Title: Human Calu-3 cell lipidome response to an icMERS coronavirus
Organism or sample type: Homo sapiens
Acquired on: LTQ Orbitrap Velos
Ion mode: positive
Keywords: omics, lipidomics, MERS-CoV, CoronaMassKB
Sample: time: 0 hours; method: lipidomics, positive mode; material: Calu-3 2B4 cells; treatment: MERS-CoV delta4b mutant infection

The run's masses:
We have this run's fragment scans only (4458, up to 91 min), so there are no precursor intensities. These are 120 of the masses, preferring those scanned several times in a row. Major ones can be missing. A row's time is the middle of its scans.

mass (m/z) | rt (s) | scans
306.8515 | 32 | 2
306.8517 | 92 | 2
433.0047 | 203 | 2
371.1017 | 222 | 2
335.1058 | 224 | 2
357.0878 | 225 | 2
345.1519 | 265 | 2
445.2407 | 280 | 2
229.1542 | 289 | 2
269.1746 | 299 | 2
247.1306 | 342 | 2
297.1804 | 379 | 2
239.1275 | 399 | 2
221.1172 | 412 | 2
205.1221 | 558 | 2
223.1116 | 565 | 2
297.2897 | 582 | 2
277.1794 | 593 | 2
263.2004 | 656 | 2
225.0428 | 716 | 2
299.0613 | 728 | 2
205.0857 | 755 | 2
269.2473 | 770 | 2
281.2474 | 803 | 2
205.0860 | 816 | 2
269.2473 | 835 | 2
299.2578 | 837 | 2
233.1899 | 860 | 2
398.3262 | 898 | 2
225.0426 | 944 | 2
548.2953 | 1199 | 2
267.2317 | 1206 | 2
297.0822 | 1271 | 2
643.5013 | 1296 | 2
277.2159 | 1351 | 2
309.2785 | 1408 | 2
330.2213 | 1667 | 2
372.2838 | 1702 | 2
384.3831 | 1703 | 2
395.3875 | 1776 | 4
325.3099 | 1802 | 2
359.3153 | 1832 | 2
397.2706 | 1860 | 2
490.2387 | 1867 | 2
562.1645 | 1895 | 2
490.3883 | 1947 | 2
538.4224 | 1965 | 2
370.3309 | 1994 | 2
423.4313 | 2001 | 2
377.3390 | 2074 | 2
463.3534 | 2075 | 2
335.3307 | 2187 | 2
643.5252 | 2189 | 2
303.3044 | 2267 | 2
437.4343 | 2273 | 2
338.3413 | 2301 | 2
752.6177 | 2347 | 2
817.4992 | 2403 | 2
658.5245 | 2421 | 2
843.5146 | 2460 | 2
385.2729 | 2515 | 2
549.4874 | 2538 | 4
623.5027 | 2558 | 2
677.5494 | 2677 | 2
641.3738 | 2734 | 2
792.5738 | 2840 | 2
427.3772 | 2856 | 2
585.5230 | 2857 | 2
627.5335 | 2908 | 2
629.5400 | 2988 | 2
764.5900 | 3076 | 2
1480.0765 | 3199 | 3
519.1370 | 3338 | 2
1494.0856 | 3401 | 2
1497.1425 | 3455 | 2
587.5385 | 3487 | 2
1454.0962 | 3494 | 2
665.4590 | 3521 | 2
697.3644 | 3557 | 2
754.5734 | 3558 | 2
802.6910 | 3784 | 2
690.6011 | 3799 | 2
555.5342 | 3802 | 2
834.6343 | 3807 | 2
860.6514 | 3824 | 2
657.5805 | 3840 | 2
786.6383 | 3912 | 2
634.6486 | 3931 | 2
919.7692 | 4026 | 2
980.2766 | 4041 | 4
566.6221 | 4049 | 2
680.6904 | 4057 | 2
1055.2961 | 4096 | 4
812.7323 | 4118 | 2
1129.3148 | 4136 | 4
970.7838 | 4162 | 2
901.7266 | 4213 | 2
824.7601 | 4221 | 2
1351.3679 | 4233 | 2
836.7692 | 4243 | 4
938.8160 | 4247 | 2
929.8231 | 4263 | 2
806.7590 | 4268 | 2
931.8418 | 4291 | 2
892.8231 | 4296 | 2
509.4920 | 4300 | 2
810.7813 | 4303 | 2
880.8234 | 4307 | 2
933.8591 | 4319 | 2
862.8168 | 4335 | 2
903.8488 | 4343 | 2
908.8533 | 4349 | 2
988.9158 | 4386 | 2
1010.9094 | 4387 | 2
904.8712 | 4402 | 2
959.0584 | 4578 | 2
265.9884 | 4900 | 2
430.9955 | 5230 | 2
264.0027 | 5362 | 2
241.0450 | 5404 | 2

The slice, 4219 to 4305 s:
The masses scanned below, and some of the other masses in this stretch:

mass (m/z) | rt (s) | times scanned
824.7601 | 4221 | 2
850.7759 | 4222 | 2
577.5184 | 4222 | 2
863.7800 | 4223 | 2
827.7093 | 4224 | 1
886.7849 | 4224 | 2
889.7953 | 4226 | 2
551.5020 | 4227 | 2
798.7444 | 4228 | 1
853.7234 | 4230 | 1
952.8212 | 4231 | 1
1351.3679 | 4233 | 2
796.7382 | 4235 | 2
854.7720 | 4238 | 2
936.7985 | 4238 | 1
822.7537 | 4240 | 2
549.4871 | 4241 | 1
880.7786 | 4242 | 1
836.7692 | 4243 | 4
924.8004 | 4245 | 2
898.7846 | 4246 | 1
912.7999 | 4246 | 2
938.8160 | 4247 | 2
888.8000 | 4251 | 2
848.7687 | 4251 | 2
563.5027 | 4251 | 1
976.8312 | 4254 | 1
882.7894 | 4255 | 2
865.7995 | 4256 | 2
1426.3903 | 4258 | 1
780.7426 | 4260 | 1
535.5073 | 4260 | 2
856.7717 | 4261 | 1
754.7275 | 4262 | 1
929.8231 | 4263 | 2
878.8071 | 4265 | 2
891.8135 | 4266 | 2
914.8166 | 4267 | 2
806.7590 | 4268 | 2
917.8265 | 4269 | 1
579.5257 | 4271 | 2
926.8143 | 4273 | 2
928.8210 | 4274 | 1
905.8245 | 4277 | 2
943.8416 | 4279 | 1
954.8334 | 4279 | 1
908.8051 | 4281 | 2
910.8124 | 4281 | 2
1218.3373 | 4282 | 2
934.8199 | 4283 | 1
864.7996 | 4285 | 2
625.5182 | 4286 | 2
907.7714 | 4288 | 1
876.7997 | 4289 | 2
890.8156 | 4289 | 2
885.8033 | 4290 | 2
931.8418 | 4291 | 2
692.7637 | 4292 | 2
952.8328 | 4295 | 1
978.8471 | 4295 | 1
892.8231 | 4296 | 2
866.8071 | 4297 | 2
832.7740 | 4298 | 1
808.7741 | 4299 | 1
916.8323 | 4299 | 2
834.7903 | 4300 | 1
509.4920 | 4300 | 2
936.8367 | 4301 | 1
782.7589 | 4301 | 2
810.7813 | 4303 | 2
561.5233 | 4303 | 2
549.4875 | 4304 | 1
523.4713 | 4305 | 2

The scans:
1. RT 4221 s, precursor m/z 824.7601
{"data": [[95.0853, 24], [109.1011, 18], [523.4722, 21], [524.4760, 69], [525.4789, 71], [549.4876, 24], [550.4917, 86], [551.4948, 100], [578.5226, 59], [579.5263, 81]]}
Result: Best ion formula, uncertain: C51H100NO6+. The selected precursor is its M+2 isotope peak.

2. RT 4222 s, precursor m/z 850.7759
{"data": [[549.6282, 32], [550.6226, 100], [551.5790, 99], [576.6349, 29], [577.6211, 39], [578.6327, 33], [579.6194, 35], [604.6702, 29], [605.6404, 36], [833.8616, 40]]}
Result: Best ion formula, uncertain: C53H102NO6+. The selected precursor is its M+2 isotope peak.

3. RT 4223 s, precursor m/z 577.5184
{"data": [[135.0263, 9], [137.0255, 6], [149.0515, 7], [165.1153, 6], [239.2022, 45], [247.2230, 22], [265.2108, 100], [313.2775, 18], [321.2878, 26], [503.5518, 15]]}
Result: Best ion formula, uncertain: C37H69O4+. This scan alone may not settle the call.

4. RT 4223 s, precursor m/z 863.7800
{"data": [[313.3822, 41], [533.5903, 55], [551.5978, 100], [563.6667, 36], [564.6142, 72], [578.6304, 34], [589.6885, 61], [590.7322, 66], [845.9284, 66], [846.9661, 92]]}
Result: Best ion formula, uncertain: C53H103N2O6+. This ion alone may not settle the call.

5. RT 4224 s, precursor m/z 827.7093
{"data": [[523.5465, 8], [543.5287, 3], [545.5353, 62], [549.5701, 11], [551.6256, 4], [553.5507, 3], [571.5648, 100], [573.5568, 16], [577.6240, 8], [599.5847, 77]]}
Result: Composition C51H96NaO6+; not identified further. This scan alone may not settle the call.

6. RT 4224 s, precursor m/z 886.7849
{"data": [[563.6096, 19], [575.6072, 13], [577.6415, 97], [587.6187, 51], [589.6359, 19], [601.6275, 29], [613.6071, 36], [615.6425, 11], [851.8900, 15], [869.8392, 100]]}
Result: Best ion formula, uncertain: C56H104NO6+.

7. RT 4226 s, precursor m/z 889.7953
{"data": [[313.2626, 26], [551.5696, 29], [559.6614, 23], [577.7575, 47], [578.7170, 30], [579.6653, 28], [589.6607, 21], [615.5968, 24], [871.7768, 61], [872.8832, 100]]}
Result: Best ion formula, uncertain: C55H105N2O6+. This ion alone may not settle the call.

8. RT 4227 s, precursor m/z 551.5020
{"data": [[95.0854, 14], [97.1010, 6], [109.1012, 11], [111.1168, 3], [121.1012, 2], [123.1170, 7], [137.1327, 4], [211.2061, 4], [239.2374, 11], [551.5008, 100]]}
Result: Best ion formula, uncertain: C35H67O4+. This scan alone may not settle the call. Confidence 0.81.
Annotated peaks:
551.5008: precursor
239.2374: C16H31O+
211.2061: C14H27O+
137.1327: C10H17+
123.1170: C9H15+
121.1012: C9H13+
111.1168: C8H15+
109.1012: C8H13+
97.1010: C7H13+
95.0854: C7H11+

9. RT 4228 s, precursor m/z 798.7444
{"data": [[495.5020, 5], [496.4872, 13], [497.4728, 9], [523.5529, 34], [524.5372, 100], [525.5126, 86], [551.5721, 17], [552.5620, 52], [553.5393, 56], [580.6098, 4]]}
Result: Best ion formula, uncertain: C49H98NO6+. The selected precursor is its M+2 isotope peak.

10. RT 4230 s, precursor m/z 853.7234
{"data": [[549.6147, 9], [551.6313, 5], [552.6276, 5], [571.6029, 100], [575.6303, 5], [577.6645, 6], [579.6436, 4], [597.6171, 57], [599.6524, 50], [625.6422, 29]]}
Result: Composition C53H98NaO6+; not identified further. This scan alone may not settle the call.

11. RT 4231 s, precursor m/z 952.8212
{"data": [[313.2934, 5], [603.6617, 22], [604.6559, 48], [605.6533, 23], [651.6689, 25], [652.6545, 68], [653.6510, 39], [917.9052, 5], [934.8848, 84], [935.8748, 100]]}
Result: Best ion formula, uncertain: C61H108NO6+. The selected precursor is its M+2 isotope peak.

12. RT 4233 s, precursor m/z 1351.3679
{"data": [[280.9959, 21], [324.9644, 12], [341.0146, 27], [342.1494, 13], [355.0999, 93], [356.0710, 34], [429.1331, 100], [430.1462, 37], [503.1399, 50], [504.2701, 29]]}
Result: Likely siloxane background ion. This scan alone may not settle the call. Confidence 0.93.

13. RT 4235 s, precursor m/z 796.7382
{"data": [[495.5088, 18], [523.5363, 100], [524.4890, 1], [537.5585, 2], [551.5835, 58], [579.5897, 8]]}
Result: Best ion formula, uncertain: C49H98NO6+. This scan alone may not settle the call.

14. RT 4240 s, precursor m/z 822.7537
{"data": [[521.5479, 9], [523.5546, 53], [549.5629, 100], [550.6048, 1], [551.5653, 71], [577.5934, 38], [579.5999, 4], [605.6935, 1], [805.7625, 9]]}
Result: Best ion formula, uncertain: C51H100NO6+. This scan alone may not settle the call.

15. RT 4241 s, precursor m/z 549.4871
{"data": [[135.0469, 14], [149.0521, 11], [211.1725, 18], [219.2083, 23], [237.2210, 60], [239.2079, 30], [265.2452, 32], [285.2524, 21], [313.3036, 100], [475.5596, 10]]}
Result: Best ion formula, uncertain: C35H65O4+.

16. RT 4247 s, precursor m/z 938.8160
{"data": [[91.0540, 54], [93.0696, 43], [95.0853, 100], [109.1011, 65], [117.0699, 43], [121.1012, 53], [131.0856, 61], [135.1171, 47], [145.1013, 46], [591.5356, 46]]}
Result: [M+NH4]+ of TG 57:6, C60H104O6 (rule-based lipid annotation).
Annotated peaks:
591.5356: C38H71O4+
145.1013: C11H13+
135.1171: C10H15+
131.0856: C10H11+
121.1012: C9H13+
117.0699: C9H9+
109.1011: C8H13+
95.0853: C7H11+
93.0696: C7H9+
91.0540: C7H7+

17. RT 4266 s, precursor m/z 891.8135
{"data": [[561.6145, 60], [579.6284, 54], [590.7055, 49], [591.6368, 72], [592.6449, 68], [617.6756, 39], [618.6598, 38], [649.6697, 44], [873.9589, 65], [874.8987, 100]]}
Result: Best ion formula, uncertain: C55H107N2O6+. This ion alone may not settle the call.

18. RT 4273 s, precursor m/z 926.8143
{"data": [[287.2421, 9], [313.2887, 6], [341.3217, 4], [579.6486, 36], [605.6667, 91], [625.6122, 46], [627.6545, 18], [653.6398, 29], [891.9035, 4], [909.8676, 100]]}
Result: Composition C59H108NO6+; not identified further. This scan alone may not settle the call.

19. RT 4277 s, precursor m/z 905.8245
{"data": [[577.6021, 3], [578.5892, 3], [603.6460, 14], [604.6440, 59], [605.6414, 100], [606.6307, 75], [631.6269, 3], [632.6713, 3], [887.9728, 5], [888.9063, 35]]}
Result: Best ion formula, uncertain: C56H109N2O6+. This ion alone may not settle the call.

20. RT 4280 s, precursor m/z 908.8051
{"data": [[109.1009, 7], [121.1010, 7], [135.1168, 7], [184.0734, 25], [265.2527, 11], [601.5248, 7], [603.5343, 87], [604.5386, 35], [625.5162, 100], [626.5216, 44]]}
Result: Best ion formula, uncertain: C59H106NO5+. This ion alone may not settle the call. Confidence 0.78.
Annotated peaks:
625.5162: C41H69O4+
603.5343: C39H71O4+
265.2527: C18H33O+
135.1168: C10H15+
121.1010: C9H13+
109.1009: C8H13+

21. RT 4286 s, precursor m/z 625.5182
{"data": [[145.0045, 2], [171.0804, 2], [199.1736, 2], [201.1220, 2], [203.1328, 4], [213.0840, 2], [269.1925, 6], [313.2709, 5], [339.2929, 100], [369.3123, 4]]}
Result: Composition C39H70NaO4+; not identified further. This ion alone may not settle the call. Much of the strong signal is not assigned to this ion.

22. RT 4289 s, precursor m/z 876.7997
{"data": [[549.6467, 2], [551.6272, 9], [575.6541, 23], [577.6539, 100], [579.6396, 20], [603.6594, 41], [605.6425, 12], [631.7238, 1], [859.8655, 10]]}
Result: Composition C55H106NO6+; not identified further. Confidence 0.96. Class: Glycerolipids. This scan alone may not settle the call.

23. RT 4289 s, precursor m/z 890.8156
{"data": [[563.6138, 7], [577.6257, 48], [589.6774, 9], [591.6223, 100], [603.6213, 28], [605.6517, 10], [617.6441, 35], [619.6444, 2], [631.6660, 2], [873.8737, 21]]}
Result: Composition C56H108NO6+; not identified further. This scan alone may not settle the call. Much of the strong signal is not assigned to this ion.

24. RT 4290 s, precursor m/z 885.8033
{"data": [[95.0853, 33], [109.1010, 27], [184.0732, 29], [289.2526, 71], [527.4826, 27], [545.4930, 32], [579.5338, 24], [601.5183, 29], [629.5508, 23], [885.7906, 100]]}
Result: Fragments with one fitting formula: 109.1010 C8H13+, 95.0853 C7H11+.

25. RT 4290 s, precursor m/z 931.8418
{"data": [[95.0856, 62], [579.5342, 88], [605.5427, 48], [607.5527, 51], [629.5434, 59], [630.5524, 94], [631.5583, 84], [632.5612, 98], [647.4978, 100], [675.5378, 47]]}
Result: Best ion formula, uncertain: C58H111N2O6+. This ion alone may not settle the call. Confidence 0.82.
Annotated peaks:
632.5612: C40H74NO4+
629.5434: C36H73N2O6+
579.5342: C37H71O4+
95.0856: C7H11+

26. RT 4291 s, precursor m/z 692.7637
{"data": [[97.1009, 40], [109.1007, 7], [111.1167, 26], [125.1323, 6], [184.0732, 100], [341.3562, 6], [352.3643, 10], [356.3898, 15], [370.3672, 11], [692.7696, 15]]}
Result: Fragments with one fitting formula: 125.1323 C9H17+, 111.1167 C8H15+, 109.1007 C8H13+, 97.1009 C7H13+.

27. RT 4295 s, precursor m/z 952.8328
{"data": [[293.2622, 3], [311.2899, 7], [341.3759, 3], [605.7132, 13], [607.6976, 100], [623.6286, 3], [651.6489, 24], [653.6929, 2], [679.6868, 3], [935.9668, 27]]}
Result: Best ion formula, uncertain: C61H110NO6+. This scan alone may not settle the call.

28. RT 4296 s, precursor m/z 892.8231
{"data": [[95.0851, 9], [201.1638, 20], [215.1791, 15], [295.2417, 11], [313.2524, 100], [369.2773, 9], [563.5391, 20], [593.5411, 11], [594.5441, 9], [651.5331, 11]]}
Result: Best ion formula, uncertain: C56H108NO6+.

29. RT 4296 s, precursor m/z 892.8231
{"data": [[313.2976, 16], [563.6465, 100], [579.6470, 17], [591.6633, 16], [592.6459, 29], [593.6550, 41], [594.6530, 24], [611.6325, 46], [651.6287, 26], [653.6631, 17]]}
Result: Best ion formula, uncertain: C56H108NO6+. The selected precursor is its M+2 isotope peak. Confidence 0.65.

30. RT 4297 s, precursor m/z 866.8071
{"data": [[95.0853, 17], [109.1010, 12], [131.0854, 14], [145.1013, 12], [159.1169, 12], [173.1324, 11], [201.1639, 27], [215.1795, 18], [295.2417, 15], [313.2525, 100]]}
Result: Fragments with one fitting formula: 173.1324 C13H17+, 159.1169 C12H15+, 145.1013 C11H13+, 131.0854 C10H11+, 109.1010 C8H13+, 95.0853 C7H11+.

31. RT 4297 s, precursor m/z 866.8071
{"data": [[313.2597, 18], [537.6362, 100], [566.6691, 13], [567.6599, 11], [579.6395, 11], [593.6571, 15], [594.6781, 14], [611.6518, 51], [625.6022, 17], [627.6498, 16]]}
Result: Best ion formula, uncertain: C54H106NO6+. The selected precursor is its M+2 isotope peak.

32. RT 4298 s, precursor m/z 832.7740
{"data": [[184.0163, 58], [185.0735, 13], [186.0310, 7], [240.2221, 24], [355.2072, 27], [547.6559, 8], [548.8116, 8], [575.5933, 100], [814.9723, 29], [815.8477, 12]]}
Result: Best ion formula, uncertain: C53H102NO5+.

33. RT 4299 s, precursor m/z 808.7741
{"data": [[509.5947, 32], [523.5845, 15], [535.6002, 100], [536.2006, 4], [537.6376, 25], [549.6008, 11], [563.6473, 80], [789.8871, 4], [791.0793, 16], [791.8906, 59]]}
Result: Best ion formula, uncertain: C51H102NO5+.

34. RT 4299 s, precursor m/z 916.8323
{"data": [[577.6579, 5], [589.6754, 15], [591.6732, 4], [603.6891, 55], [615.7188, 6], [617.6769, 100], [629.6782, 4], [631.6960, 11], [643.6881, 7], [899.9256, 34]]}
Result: Best ion formula, uncertain: C58H110NO6+. This scan alone may not settle the call.

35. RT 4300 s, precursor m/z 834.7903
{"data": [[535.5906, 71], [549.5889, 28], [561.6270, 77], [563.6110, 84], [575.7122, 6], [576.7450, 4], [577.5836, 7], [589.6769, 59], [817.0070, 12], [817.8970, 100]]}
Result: Best ion formula, uncertain: C53H104NO5+.

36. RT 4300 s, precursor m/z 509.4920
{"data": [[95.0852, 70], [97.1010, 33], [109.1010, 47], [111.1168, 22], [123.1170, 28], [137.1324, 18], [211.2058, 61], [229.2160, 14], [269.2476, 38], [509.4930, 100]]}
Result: Best ion formula, uncertain: C33H65O3+. This scan alone may not settle the call. Confidence 0.80.
Annotated peaks:
509.4930: precursor
269.2476: C17H33O2+
229.2160: C14H29O2+
211.2058: C14H27O+
137.1324: C10H17+
123.1170: C9H15+
111.1168: C8H15+
109.1010: C8H13+
97.1010: C7H13+
95.0852: C7H11+

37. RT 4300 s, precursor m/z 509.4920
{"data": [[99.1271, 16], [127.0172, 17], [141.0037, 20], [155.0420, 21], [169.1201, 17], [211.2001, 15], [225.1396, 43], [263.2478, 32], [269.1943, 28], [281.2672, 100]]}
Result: Best ion formula, uncertain: C33H65O3+. This scan alone may not settle the call. Much of the strong signal is not assigned to this ion.

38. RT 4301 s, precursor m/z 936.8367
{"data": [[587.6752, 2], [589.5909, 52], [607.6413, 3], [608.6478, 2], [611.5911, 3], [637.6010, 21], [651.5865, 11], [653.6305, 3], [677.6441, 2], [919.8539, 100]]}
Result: Best ion formula, uncertain: C61H110NO5+. This scan alone may not settle the call.

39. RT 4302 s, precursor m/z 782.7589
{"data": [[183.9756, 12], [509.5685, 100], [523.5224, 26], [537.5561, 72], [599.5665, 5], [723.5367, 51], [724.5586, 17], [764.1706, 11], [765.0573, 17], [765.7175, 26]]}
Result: Best ion formula, uncertain: C49H100NO5+.

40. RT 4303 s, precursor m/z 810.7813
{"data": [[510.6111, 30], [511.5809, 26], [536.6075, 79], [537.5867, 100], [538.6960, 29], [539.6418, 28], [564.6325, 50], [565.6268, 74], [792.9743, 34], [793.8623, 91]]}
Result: Best ion formula, uncertain: C51H102NO5+. The selected precursor is its M+2 isotope peak.

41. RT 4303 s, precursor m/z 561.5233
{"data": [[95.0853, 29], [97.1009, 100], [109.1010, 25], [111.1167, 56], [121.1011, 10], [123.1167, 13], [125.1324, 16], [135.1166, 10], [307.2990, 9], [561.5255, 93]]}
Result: Formula candidates: C37H69O3+ 0.87. Under C37H69O3+: fragments: 307.2990 C21H39O+, 135.1166 C10H15+, 125.1324 C9H17+, 123.1167 C9H15+, 121.1011 C9H13+, 111.1167 C8H15+, 109.1010 C8H13+, 97.1009 C7H13+, 95.0853 C7H11+.

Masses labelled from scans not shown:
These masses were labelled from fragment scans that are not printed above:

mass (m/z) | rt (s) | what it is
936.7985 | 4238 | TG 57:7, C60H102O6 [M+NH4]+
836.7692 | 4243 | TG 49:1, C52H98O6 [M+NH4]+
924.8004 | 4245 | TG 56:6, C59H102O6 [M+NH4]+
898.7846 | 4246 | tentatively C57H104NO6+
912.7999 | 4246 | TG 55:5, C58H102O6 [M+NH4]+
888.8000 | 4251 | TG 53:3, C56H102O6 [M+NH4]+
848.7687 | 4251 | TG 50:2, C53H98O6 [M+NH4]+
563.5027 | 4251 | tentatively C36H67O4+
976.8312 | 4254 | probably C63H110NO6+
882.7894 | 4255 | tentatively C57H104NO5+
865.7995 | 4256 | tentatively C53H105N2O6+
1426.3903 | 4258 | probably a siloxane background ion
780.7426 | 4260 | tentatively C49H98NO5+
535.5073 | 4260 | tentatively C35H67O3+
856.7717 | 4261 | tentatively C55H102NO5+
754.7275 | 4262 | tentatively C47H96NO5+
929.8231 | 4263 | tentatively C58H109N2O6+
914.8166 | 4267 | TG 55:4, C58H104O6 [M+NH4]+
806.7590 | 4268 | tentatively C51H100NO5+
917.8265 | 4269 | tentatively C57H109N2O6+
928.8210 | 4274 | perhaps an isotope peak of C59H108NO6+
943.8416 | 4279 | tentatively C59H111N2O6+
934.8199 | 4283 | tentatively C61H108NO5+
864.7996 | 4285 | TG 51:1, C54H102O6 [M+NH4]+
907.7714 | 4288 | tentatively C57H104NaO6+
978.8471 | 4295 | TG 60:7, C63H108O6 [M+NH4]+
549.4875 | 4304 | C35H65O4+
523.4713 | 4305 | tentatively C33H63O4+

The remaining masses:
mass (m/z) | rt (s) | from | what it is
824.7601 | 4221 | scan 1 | perhaps an isotope peak of C51H100NO6+
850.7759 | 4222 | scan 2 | perhaps an isotope peak of C53H102NO6+
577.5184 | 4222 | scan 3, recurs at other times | tentatively C37H69O4+ (perhaps background, or a peak's tail)
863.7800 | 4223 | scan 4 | tentatively C53H103N2O6+
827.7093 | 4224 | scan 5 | probably C51H96NaO6+
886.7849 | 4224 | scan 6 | tentatively C56H104NO6+
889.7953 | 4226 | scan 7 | tentatively C55H105N2O6+
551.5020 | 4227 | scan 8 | tentatively C35H67O4+
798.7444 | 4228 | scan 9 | perhaps an isotope peak of C49H98NO6+
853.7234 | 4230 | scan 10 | probably C53H98NaO6+
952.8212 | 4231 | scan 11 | perhaps an isotope peak of C61H108NO6+
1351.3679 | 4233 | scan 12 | probably a siloxane background ion
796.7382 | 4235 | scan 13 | tentatively C49H98NO6+
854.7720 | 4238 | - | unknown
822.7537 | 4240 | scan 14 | tentatively C51H100NO6+
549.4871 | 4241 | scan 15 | tentatively C35H65O4+
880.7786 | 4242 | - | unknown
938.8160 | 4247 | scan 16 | TG 57:6, C60H104O6 [M+NH4]+
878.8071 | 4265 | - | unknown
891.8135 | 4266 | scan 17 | tentatively C55H107N2O6+
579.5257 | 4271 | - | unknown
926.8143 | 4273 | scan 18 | probably C59H108NO6+
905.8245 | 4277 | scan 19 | tentatively C56H109N2O6+
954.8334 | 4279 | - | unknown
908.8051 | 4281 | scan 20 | tentatively C59H106NO5+
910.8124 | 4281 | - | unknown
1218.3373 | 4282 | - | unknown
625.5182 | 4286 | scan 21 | probably C39H70NaO4+ (the spectrum may be mixed)
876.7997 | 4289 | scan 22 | probably C55H106NO6+
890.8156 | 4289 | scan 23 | probably C56H108NO6+ (the spectrum may be mixed)
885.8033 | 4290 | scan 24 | unknown
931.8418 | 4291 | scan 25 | tentatively C58H111N2O6+
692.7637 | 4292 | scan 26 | unknown
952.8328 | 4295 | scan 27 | tentatively C61H110NO6+
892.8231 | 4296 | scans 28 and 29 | perhaps an isotope peak of C56H108NO6+
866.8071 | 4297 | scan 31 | perhaps an isotope peak of C54H106NO6+
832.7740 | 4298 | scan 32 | tentatively C53H102NO5+
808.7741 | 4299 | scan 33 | tentatively C51H102NO5+
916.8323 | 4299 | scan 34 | tentatively C58H110NO6+
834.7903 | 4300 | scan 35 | tentatively C53H104NO5+
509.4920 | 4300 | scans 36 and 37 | tentatively C33H65O3+
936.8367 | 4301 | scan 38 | tentatively C61H110NO5+
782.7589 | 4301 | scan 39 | tentatively C49H100NO5+
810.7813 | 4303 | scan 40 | perhaps an isotope peak of C51H102NO5+
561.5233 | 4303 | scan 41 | unknown